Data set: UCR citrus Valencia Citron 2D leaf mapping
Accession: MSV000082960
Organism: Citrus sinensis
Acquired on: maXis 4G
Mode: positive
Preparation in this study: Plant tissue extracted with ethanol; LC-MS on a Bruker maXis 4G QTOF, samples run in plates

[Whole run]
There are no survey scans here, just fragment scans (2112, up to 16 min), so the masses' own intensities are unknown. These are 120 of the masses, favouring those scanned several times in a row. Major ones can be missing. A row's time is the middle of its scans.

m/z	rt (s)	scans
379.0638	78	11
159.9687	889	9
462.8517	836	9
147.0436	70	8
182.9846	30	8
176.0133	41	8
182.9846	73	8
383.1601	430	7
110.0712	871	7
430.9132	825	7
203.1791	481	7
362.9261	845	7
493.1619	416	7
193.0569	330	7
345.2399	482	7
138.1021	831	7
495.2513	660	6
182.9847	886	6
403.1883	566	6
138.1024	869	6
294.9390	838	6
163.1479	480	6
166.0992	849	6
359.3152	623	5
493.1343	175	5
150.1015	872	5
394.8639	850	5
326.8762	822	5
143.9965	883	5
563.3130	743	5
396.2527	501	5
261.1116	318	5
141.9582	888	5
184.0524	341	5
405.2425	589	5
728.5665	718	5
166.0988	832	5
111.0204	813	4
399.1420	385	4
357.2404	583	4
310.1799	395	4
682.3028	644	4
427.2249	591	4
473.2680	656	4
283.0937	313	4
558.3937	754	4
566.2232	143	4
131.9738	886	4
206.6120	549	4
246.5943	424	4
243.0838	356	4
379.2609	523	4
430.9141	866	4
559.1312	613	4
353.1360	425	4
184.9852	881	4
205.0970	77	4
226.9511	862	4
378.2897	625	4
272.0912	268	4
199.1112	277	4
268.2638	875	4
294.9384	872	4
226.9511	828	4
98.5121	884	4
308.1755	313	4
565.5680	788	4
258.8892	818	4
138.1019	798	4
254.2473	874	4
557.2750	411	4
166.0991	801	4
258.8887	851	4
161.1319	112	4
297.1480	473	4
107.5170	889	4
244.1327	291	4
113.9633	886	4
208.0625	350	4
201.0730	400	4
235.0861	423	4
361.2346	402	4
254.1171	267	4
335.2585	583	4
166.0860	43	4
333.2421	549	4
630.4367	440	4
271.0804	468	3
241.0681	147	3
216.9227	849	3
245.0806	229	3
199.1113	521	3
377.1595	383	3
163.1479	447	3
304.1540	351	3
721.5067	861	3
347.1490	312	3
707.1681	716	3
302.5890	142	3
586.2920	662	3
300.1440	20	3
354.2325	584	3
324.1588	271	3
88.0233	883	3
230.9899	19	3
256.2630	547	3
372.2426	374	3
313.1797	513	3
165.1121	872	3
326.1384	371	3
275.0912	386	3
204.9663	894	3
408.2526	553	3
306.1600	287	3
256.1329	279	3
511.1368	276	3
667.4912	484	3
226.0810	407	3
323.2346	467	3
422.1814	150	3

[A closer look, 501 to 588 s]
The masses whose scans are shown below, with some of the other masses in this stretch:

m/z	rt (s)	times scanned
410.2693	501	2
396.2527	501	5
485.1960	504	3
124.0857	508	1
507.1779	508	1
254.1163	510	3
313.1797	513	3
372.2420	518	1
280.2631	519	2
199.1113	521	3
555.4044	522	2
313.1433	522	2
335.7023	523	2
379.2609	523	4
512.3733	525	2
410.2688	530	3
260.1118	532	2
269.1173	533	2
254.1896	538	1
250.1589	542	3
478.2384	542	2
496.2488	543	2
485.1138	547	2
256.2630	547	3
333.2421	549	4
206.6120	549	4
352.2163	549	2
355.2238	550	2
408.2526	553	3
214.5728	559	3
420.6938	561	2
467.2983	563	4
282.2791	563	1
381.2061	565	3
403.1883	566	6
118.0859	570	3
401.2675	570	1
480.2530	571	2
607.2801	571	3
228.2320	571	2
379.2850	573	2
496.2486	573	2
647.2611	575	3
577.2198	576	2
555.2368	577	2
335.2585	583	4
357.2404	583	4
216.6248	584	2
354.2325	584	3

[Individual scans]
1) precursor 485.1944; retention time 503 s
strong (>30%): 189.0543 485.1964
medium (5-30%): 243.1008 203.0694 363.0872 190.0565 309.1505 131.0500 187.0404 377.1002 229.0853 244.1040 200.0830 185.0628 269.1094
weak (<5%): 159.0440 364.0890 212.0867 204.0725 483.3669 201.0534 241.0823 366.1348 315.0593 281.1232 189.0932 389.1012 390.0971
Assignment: Ion C30H29O6+, likely [M+H]+ of C30H28O6; structure open. Class: Coumarins and derivatives.
Annotated peaks: 131.0500 = C9H7O+; 159.0440 = C10H7O2+; 189.0543 = C11H9O3+; 201.0534 = C12H9O3+; 203.0694 = C12H11O3+; 229.0853 = C14H13O3+; 243.1008 = C15H15O3+; 309.1505 = C20H21O3+ (C10H8O3 lost); 363.0872 = C21H15O6+ (C9H14 lost); 377.1002 = C22H17O6+ (C8H12 lost); 485.1964 = C30H29O6+ precursor

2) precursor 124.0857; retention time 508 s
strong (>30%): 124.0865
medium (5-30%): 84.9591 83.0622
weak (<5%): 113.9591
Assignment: Composition C6H10N3+; not identified further. A better scan would help confirm this.

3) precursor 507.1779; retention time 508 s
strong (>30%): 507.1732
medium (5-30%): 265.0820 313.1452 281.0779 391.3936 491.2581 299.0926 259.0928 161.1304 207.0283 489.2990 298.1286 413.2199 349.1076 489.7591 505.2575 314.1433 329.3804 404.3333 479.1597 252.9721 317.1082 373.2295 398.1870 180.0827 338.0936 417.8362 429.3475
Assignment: Appears at about the same time as scan 1, and together they fit one molecule, C30H28O6, as [M+H]+ there and [M+Na]+ here. So this ion is probably C30H28NaO6+.

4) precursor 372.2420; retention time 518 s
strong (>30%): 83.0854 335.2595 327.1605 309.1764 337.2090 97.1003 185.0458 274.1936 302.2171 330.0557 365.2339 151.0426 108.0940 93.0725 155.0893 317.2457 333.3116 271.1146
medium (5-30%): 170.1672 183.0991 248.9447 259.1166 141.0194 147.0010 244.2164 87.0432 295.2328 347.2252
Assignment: Small ions: 97.1003 C7H13+, 87.0432 C4H7O2+, 83.0854 C6H11+. No formula scored well. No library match.

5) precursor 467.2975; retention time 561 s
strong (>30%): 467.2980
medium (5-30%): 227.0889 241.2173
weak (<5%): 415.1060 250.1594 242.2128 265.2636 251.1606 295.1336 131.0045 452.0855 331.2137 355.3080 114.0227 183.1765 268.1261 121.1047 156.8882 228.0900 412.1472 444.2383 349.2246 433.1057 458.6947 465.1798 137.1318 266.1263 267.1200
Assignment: Best ion formula, uncertain: C24H44NaO7+. Another ion of the same compound would help confirm this.
Annotated peaks: 137.1318 = C10H17+; 241.2173 = C15H29O2+; 267.1200 = C12H20NaO5+; 331.2137 = C17H31O6+ (C7H13NaO lost); 467.2980 = C24H44NaO7+ precursor

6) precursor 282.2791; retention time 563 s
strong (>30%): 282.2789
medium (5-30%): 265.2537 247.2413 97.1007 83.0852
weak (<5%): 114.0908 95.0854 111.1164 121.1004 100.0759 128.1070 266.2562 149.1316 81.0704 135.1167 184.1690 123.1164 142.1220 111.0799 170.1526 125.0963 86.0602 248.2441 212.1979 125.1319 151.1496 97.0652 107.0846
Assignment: A weak lead: FA 18:1 amide, C18H35NO, [M+H]+.
Annotated peaks: 81.0704 = C6H9+; 83.0852 = C6H11+ (C12H25NO lost); 86.0602 = C4H8NO+ (C14H28 lost); 95.0854 = C7H11+ (C11H25NO lost); 97.0652 = C6H9O+ (C12H27N lost); 97.1007 = C7H13+ (C11H23NO lost); 100.0759 = C5H10NO+ (C13H26 lost); 107.0846 = C8H11+; 111.0799 = C7H11O+ (C11H25N lost); 111.1164 = C8H15+ (C10H21NO lost); 114.0908 = C6H12NO+ (C12H24 lost); 121.1004 = C9H13+; 123.1164 = C9H15+ (C9H21NO lost); 125.0963 = C8H13O+ (C10H23N lost); 125.1319 = C9H17+ (C9H19NO lost); 128.1070 = C7H14NO+ (C11H22 lost); 135.1167 = C10H15+; 142.1220 = C8H16NO+ (C10H20 lost); 149.1316 = C11H17+; 170.1526 = C10H20NO+ (C8H16 lost); 184.1690 = C11H22NO+ (C7H14 lost); 247.2413 = C18H31+ (H2O + NH3 lost); 265.2537 = C18H33O+ (NH3 lost); 282.2789 = C18H36NO+ precursor

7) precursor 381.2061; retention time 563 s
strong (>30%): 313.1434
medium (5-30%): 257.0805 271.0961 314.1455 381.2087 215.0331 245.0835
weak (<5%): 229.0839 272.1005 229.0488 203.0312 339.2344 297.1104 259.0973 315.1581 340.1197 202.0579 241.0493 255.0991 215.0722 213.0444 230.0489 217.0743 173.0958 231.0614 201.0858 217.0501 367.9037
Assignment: Ion C24H29O4+, likely [M+H]+ of C24H28O4; structure open.
Candidates for C24H28O4 [M+H]+, with the chance of each: Ponfolin, C=CC(C)(C)Oc1c2c(c(C(C)(C)C=C)c3oc(=O)ccc13)OC(C)(C)C=C2: 0.48; Clausarin, C=CC(C)(C)c1cc2c(O)c3c(c(C(C)(C)C=C)c2oc1=O)OC(C)(C)C=C3: 0.06; other: 0.46
Annotated peaks: 215.0331 = C12H7O4+ (C12H22 lost); 257.0805 = C15H13O4+ (C9H16 lost); 271.0961 = C16H15O4+ (C8H14 lost); 313.1434 = C19H21O4+ (C5H8 lost); 381.2087 = C24H29O4+ precursor

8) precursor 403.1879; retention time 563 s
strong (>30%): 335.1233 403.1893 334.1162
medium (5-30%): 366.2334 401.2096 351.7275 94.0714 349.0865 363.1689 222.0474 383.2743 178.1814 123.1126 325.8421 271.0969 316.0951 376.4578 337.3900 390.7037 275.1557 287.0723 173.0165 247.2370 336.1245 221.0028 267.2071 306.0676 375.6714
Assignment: Appears at about the same time as scan 7, and the two masses fit one molecule, C24H28O4, as [M+H]+ there and [M+Na]+ here. That would make the ion C24H28NaO4+.

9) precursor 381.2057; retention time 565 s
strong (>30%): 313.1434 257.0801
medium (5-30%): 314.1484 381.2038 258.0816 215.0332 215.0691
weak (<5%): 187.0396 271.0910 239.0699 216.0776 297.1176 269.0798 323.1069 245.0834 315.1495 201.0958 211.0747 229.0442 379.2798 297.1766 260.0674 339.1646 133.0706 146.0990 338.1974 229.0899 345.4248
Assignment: Ion C24H29O4+, likely [M+H]+ of C24H28O4; structure open.
Candidates for C24H28O4 [M+H]+, with the chance of each: Ponfolin, C=CC(C)(C)Oc1c2c(c(C(C)(C)C=C)c3oc(=O)ccc13)OC(C)(C)C=C2: 0.48; Clausarin, C=CC(C)(C)c1cc2c(O)c3c(c(C(C)(C)C=C)c2oc1=O)OC(C)(C)C=C3: 0.06; other: 0.46
Annotated peaks: 187.0396 = C11H7O3+ (C13H22O lost); 215.0332 = C12H7O4+ (C12H22 lost); 215.0691 = C13H11O3+ (C11H18O lost); 257.0801 = C15H13O4+ (C9H16 lost); 313.1434 = C19H21O4+ (C5H8 lost); 381.2038 = C24H29O4+ precursor

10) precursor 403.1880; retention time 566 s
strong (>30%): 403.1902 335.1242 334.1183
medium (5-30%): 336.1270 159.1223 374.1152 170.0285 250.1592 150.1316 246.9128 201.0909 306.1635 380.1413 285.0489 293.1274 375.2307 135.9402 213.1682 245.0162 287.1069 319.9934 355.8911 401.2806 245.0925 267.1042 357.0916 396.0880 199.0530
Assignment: Elutes with scan 7, and together they fit one molecule, C24H28O4, as [M+H]+ there and [M+Na]+ here. So this ion is probably C24H28NaO4+.

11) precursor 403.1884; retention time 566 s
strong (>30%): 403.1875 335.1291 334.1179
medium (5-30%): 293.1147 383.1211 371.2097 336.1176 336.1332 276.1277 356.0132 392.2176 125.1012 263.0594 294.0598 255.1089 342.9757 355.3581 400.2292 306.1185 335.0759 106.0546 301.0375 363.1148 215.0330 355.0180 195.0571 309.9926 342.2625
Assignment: Elutes with scan 7, and together they fit one molecule, C24H28O4, as [M+H]+ there and [M+Na]+ here. So this ion is probably C24H28NaO4+.

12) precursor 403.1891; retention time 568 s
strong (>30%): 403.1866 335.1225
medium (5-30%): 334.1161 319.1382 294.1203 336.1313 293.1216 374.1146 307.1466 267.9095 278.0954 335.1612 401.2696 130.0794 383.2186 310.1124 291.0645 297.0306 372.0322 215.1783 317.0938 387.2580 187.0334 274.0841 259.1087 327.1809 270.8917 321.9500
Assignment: Appears at about the same time as scan 7, and together they fit one molecule, C24H28O4, as [M+H]+ there and [M+Na]+ here. So this ion is probably C24H28NaO4+.
Annotated peaks: 291.0645 = C16H12NaO4+ (C8H16 lost); 335.1225 = C19H20NaO4+ (C5H8 lost); 403.1866 = C24H28NaO4+ precursor

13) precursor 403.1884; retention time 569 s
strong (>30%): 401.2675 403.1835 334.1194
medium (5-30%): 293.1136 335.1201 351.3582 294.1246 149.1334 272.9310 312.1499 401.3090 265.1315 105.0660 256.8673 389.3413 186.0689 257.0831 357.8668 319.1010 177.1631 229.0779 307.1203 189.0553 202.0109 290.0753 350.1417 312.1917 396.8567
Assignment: Appears at about the same time as scan 7, and the two masses fit one molecule, C24H28O4, as [M+H]+ there and [M+Na]+ here. So this ion is probably C24H28NaO4+.

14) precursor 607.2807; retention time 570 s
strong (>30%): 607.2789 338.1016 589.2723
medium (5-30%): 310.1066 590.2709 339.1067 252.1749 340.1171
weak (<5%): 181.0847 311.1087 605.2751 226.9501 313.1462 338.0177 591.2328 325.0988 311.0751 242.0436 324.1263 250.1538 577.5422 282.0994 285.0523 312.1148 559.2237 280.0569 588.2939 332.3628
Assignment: Best ion formula, uncertain: C37H39N2O6+.
Annotated peaks: 181.0847 = C10H13O3+; 242.0436 = C13H8NO4+; 252.1749 = C18H22N+; 310.1066 = C18H16NO4+; 338.1016 = C19H16NO5+; 340.1171 = C19H18NO5+; 589.2723 = C37H37N2O5+ (H2O lost)

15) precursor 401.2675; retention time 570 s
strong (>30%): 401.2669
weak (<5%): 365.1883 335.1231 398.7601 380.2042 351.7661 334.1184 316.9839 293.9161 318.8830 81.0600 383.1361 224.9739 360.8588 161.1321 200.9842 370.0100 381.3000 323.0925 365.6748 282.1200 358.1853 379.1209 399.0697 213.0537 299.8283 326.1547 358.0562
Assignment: Composition C23H38NaO4+; not identified further. Another ion of the same compound would help confirm this.

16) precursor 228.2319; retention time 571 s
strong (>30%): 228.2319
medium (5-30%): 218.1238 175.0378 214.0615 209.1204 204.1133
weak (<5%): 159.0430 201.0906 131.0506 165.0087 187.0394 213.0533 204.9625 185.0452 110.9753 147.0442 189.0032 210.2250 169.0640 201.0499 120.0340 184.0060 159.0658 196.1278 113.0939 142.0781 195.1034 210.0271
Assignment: Best ion formula, uncertain: C14H30NO+. A better scan would help confirm this.

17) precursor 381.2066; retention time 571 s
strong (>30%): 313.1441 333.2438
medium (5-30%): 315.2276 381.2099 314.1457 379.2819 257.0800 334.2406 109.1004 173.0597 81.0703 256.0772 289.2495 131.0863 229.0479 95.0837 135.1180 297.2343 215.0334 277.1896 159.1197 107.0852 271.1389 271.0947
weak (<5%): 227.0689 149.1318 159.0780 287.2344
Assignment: Ion C24H29O4+, likely [M+H]+ of C24H28O4; structure open.

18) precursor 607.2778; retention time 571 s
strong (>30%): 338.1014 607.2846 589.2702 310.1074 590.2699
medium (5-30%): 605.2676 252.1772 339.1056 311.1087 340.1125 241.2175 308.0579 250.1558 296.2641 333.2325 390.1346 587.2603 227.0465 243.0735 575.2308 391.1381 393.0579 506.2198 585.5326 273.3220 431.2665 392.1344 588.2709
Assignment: Best ion formula, uncertain: C37H39N2O6+.
Annotated peaks: 310.1074 = C18H16NO4+; 333.2325 = C23H29N2+; 338.1014 = C19H16NO5+; 340.1125 = C26H14N+; 390.1346 = C23H20NO5+; 589.2702 = C37H37N2O5+ (H2O lost); 607.2846 = C37H39N2O6+ precursor

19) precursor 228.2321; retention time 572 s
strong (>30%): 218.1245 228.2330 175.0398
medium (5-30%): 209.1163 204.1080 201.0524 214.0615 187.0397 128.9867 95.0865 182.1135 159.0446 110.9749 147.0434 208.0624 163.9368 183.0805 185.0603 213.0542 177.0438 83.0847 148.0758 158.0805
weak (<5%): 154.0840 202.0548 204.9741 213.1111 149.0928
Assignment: Best ion formula, uncertain: C14H30NO+. A better scan would help confirm this. Much of the strong signal is not assigned to this ion.

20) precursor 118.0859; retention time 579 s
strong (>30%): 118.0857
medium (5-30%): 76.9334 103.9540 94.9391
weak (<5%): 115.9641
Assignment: Composition C5H12NO2+; not identified further. A better scan would help confirm this.

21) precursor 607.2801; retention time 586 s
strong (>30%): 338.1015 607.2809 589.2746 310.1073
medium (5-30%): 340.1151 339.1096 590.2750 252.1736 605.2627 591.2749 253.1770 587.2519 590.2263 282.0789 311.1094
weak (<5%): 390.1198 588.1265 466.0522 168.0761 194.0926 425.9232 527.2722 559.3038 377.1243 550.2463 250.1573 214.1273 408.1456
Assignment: Best ion formula, uncertain: C37H39N2O6+.
Annotated peaks: 252.1736 = C18H22N+; 310.1073 = C18H16NO4+; 338.1015 = C19H16NO5+; 340.1151 = C19H18NO5+; 607.2809 = C37H39N2O6+ precursor

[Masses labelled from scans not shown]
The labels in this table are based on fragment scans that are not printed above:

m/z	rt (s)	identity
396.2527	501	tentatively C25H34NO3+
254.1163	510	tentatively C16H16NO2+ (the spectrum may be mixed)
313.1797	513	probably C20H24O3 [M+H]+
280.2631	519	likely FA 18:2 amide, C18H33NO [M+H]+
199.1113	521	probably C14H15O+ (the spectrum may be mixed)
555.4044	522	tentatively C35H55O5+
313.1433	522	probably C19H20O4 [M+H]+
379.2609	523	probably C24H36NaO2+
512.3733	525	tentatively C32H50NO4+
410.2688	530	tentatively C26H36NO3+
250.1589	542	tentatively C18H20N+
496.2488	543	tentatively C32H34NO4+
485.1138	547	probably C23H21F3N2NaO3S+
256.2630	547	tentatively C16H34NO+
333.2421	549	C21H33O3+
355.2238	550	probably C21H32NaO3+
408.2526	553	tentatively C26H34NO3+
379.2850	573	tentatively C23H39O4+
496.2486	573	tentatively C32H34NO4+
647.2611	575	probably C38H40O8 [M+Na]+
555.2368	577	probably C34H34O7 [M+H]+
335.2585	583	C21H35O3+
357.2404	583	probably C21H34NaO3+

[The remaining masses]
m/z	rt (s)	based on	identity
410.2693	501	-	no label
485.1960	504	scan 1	probably C30H28O6 [M+H]+
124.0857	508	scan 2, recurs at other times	probably C6H10N3+ (perhaps background, or a peak's tail)
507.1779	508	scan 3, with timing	probably [M+Na]+ of the molecule that gives 485.1960 (C30H28O6)
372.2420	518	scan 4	no label
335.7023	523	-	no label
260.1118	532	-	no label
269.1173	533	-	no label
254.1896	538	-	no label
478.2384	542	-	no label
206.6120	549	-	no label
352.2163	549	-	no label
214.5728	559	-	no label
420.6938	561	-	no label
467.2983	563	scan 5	tentatively C24H44NaO7+
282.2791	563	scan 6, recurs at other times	tentatively FA 18:1 amide, C18H35NO [M+H]+, usually a lab contaminant (perhaps background, or a peak's tail)
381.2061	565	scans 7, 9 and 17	probably C24H28O4 [M+H]+
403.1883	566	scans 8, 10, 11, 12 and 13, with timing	probably [M+Na]+ of the molecule that gives 381.2061 (C24H28O4)
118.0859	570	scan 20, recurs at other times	probably C5H12NO2+ (perhaps background, or a peak's tail)
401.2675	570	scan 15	probably C23H38NaO4+
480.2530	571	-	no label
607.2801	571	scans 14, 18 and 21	tentatively C37H39N2O6+
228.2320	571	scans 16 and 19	tentatively C14H30NO+
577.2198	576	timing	probably [M+Na]+ of the molecule that gives 555.2368 (C34H34O7)
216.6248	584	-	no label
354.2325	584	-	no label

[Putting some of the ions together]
- At 504 s, 2 masses probably come from one molecule, C30H28O6: 485.1960 [M+H]+ and 507.1779 [M+Na]+.
- At 565 s, 2 masses probably come from one molecule, C24H28O4: 381.2061 [M+H]+ and 403.1883 [M+Na]+.
- At 577 s, 2 masses probably come from one molecule, C34H34O7: 555.2368 [M+H]+ and 577.2198 [M+Na]+.